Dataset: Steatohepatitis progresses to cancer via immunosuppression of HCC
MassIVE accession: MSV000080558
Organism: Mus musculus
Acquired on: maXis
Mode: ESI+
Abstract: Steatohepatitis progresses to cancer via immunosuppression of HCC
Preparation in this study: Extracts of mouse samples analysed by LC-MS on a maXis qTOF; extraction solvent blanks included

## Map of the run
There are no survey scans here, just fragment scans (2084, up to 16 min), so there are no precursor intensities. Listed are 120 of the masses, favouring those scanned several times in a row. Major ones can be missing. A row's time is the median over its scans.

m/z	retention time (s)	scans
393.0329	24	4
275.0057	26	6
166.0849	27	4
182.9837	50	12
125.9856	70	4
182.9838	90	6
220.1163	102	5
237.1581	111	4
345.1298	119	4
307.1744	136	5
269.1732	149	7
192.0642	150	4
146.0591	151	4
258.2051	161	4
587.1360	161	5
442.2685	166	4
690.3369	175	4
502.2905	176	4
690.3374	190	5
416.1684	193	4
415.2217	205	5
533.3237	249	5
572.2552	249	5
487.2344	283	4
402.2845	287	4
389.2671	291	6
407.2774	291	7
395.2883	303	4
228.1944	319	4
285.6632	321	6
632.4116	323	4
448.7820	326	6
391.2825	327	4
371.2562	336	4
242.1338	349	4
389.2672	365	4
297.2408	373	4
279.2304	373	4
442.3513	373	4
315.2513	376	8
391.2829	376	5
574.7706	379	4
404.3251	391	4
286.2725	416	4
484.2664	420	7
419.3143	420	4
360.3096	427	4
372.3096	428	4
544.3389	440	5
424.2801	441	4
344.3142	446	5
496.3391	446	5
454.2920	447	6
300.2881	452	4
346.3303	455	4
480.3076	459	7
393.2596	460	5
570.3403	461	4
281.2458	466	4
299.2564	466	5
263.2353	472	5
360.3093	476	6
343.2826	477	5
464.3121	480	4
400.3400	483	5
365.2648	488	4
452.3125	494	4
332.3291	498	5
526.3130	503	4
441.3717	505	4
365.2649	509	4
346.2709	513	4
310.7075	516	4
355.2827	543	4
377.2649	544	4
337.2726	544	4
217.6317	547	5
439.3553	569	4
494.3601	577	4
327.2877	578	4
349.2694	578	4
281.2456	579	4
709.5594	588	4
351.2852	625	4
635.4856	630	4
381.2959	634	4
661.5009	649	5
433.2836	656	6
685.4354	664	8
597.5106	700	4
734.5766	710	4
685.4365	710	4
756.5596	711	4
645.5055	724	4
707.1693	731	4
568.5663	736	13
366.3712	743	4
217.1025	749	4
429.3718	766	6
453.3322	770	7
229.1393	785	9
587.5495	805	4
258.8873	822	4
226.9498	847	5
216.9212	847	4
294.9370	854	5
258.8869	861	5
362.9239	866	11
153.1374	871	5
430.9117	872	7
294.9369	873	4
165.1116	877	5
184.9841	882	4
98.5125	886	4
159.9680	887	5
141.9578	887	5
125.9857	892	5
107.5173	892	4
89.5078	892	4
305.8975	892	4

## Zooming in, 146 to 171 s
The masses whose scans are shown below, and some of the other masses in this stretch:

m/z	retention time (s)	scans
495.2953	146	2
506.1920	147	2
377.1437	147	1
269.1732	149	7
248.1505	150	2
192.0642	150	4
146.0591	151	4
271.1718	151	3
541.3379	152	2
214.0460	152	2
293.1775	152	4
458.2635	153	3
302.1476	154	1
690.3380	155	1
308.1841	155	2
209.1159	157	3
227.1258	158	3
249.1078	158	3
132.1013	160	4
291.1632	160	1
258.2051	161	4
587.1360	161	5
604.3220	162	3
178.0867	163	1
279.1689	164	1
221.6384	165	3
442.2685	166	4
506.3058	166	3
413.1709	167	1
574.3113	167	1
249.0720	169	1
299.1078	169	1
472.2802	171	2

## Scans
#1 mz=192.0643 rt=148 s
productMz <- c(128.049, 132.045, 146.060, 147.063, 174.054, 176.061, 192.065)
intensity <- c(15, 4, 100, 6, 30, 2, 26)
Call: Likely (2-oxo-2,3-dihydro-1H-indol-3-yl)acetic acid, O=C(O)CC1C(O)=Nc2ccccc21 (C10H9NO3, [M+H]+). Estimated probability 0.78. Likely class: Indoles and derivatives.
Peak assignments: 192.065 C10H10NO3+ precursor | 174.054 C10H8NO2+ | 146.060 C9H8NO+ | 128.049 C9H6N+
Chance of each structure for C10H9NO3 [M+H]+: (2-oxo-2,3-dihydro-1H-indol-3-yl)acetic acid, O=C(O)CC1C(O)=Nc2ccccc21, p=0.78 | 4-hydroxy-1,2-dihydroquinoline-2-carboxylic acid, O=C(O)C1C=C(O)c2ccccc2N1, p=0.03 | none of these, p=0.19

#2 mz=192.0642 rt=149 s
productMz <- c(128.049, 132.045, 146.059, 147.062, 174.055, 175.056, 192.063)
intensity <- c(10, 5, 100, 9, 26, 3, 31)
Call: Likely (2-oxo-2,3-dihydro-1H-indol-3-yl)acetic acid, O=C(O)CC1C(O)=Nc2ccccc21 (C10H9NO3, [M+H]+). Estimated probability 0.78. Likely class: Indoles and derivatives.
Peak assignments: 192.063 C10H10NO3+ precursor | 174.055 C10H8NO2+ | 146.059 C9H8NO+ | 128.049 C9H6N+
Chance of each structure for C10H9NO3 [M+H]+: (2-oxo-2,3-dihydro-1H-indol-3-yl)acetic acid, O=C(O)CC1C(O)=Nc2ccccc21, p=0.78 | 4-hydroxy-1,2-dihydroquinoline-2-carboxylic acid, O=C(O)C1C=C(O)c2ccccc2N1, p=0.03 | none of these, p=0.19

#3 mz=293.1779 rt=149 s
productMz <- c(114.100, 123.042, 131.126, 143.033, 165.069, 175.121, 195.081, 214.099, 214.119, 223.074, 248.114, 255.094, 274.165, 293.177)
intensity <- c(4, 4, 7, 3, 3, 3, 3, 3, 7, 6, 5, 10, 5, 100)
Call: Precursor loses C6H10O5 to 131.126.

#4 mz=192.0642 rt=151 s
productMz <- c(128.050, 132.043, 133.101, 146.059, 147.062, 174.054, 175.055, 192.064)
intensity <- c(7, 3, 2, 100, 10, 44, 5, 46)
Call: Ion C10H10NO3+, likely [M+H]+ of C10H9NO3; structure open. A better scan would help confirm this. Estimated probability 0.89.
Peak assignments: 192.064 C10H10NO3+ precursor | 146.059 C9H8NO+ | 128.050 C9H6N+
Chance of each structure for C10H9NO3 [M+H]+: (2-oxo-2,3-dihydro-1H-indol-3-yl)acetic acid, O=C(O)CC1C(O)=Nc2ccccc21, p=0.31 | none of these, p=0.69

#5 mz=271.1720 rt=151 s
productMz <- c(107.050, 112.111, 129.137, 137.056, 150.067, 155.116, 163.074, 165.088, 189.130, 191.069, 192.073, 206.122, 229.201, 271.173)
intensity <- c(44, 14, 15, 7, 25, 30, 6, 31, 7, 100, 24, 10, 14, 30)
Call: Fragments with one fitting formula: 112.111 C7H14N+.

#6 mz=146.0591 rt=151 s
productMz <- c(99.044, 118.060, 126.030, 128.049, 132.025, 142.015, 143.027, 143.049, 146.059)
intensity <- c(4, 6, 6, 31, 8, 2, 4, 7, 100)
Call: Ion formula C9H8NO+; adduct and structure open. May be an in-source fragment.

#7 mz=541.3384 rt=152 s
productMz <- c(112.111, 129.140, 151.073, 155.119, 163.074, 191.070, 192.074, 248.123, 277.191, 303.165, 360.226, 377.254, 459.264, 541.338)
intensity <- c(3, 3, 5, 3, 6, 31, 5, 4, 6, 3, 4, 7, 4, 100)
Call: Ion C30H45N4O5+, likely [M+H]+ of C30H44N4O5; structure open. Estimated probability 0.84.
Peak assignments: 541.338 C30H45N4O5+ precursor | 459.264 C29H35N2O3+ | 377.254 C20H33N4O3+ | 360.226 C20H30N3O3+ | 303.165 C12H23N4O5+ | 277.191 C16H25N2O2+ | 248.123 C9H18N3O5+ | 191.070 C11H11O3+ | 163.074 C8H9N3O+• | 151.073 C7H9N3O+• | 112.111 C7H14N+

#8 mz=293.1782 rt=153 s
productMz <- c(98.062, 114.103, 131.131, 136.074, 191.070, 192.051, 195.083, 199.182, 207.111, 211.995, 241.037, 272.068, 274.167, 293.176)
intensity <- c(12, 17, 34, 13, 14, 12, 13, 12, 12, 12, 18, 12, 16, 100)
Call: Unknown.

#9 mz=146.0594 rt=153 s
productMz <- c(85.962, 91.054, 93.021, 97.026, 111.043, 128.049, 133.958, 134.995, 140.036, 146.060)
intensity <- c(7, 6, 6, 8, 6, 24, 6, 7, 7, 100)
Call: Ion formula C9H8NO+; adduct and structure open.

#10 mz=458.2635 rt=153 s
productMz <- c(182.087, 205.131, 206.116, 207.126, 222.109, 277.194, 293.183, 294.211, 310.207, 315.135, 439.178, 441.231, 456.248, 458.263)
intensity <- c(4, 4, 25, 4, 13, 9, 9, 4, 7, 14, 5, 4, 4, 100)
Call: Ion formula probably C25H36N3O5+. A better scan would help confirm this. Estimated probability 0.81.
Peak assignments: 458.263 C25H36N3O5+ precursor | 315.135 C17H19N2O4+ | 294.211 C20H26N2+• | 277.194 C21H25+ | 222.109 C7H16N3O5+ | 207.126 C12H17NO2+• | 206.116 C12H16NO2+

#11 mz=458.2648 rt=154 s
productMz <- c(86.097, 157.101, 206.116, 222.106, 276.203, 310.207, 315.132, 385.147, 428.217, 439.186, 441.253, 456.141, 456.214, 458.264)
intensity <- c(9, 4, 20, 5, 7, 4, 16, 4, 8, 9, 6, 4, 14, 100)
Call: Ion C25H36N3O5+, likely [M+H]+ of C25H35N3O5; structure open. Estimated probability 0.80. Likely class: Phenols. A better scan would help confirm this.
Peak assignments: 458.264 C25H36N3O5+ precursor | 428.217 C23H30N3O5+ | 315.132 C17H19N2O4+ | 157.101 C12H13+ | 86.097 C5H12N+

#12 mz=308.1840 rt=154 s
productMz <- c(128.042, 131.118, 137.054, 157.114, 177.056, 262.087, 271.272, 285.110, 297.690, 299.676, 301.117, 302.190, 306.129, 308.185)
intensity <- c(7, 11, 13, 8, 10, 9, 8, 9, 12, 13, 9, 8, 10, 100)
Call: Ion formula probably C17H26NO4+.

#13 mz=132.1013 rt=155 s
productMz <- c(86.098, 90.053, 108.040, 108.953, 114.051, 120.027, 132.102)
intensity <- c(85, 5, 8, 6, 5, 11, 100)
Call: Ion formula C6H14NO2+; adduct and structure open.

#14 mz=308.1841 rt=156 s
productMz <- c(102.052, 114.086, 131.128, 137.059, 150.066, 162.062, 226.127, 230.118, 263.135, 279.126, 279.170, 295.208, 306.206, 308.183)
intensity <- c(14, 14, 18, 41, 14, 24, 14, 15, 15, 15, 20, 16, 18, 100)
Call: Ion formula probably C17H26NO4+. Some main peaks are unassigned, so the spectrum may be mixed.

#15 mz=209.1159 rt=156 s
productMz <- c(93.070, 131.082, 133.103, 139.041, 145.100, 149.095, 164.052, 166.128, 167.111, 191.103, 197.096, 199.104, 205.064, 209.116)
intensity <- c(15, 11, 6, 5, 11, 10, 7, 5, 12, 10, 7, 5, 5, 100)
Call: Ion formula C12H17O3+; adduct and structure open.

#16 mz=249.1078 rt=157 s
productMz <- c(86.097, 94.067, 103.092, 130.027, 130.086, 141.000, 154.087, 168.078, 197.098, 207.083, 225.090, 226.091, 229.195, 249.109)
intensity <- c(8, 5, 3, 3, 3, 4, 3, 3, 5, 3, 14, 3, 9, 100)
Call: Fragments with one fitting formula: 86.097 C5H12N+.

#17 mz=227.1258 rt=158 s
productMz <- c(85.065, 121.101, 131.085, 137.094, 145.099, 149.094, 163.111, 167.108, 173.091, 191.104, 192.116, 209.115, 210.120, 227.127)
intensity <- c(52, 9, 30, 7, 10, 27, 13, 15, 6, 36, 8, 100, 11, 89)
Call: Ion formula C12H19O4+; adduct and structure open. A better scan would help confirm this.

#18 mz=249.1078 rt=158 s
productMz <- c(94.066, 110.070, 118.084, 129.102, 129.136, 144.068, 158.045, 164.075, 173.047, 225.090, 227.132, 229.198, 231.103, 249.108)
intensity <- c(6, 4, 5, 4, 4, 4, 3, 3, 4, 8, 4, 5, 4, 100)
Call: Precursor loses C3H9NO2 to 158.045. Fragments with one fitting formula: 94.066 C6H8N+.

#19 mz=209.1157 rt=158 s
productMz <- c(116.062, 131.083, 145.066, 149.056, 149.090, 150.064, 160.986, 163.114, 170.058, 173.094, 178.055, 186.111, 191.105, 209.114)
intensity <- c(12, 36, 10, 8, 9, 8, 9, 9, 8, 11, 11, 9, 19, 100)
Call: Precursor loses H2O to 191.105.

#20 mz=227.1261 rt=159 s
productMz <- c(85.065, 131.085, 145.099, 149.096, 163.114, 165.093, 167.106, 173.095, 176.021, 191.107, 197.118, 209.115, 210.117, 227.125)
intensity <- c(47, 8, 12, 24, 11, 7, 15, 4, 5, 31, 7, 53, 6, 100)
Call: Precursor loses 2 H2O to 191.107, C2H4O2 to 167.106.

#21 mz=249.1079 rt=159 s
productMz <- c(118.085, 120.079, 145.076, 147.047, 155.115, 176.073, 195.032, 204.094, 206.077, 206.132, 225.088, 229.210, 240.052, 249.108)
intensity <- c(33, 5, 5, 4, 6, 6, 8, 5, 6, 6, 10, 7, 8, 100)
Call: Fragments with one fitting formula: 118.085 C5H12NO2+.

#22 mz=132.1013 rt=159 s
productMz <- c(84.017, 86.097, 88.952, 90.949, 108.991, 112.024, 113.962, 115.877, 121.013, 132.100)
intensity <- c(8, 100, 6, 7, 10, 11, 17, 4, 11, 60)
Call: Candidate ion formulas, none certain: C6H14NO2+ 0.22. Precursor loses CH2O2 to 86.097. Fragments with one fitting formula: 86.097 C5H12N+.

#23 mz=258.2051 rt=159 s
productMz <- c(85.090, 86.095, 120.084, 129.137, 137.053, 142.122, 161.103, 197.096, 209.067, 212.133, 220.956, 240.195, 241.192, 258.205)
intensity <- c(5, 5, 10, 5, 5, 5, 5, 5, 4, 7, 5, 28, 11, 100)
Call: Ion C14H28NO3+, likely [M+H]+ of C14H27NO3; structure open.

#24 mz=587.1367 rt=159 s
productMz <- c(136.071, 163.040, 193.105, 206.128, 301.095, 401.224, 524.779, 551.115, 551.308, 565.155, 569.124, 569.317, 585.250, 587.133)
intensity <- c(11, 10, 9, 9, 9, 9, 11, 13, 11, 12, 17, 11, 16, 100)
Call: Ion formula probably C26H28NaO14+. A better scan would help confirm this.

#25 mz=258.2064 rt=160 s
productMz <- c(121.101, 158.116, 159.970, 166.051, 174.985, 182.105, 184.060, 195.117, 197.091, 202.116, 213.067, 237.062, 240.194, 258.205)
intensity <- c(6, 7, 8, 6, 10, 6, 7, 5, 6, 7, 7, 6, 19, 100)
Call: Ion formula probably C14H28NO3+.

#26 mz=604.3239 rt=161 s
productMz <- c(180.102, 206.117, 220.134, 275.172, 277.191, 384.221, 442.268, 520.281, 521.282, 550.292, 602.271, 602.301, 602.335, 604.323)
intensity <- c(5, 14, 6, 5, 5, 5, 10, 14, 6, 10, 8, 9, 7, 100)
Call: Precursor loses 3 H2O to 550.292.

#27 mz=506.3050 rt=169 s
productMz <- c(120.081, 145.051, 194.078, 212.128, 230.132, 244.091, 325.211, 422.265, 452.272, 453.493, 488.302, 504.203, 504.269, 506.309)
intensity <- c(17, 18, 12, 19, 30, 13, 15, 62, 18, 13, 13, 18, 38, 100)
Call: Precursor loses 3 H2O to 452.272. Fragments with one fitting formula: 120.081 C8H10N+.

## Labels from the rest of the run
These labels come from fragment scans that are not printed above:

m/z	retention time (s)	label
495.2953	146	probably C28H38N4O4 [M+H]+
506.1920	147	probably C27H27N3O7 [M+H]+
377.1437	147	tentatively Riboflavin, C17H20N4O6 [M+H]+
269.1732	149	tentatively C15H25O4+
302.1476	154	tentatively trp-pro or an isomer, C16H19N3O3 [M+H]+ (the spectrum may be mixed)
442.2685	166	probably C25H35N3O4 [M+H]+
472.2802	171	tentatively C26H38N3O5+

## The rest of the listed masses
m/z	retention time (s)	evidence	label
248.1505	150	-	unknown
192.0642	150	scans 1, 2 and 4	likely (2-oxo-2,3-dihydro-1H-indol-3-yl)acetic acid, C10H9NO3 [M+H]+
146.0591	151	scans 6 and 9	probably C9H8NO+
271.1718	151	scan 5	unknown
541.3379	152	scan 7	probably C30H44N4O5 [M+H]+
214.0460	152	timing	probably [M+Na]+ of the molecule that gives 192.0642 (likely (2-oxo-2,3-dihydro-1H-indol-3-yl)acetic acid)
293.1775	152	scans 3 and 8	unknown
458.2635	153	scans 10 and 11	probably C25H35N3O5 [M+H]+
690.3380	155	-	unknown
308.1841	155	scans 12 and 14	tentatively C17H26NO4+
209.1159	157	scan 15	probably C12H17O3+
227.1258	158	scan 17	probably C12H19O4+
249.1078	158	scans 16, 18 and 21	unknown
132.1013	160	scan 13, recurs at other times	probably C6H14NO2+ (perhaps background, or a peak's tail)
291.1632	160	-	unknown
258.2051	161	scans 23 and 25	probably C14H27NO3 [M+H]+
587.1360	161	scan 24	tentatively C26H28NaO14+
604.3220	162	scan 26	unknown
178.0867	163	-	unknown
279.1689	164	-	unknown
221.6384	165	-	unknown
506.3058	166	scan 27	unknown
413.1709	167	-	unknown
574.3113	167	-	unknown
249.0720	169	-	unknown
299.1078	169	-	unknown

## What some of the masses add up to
- At 150 s, 2 masses probably come from one molecule, likely (2-oxo-2,3-dihydro-1H-indol-3-yl)acetic acid (C10H9NO3): 192.0642 [M+H]+ and 214.0460 [M+Na]+.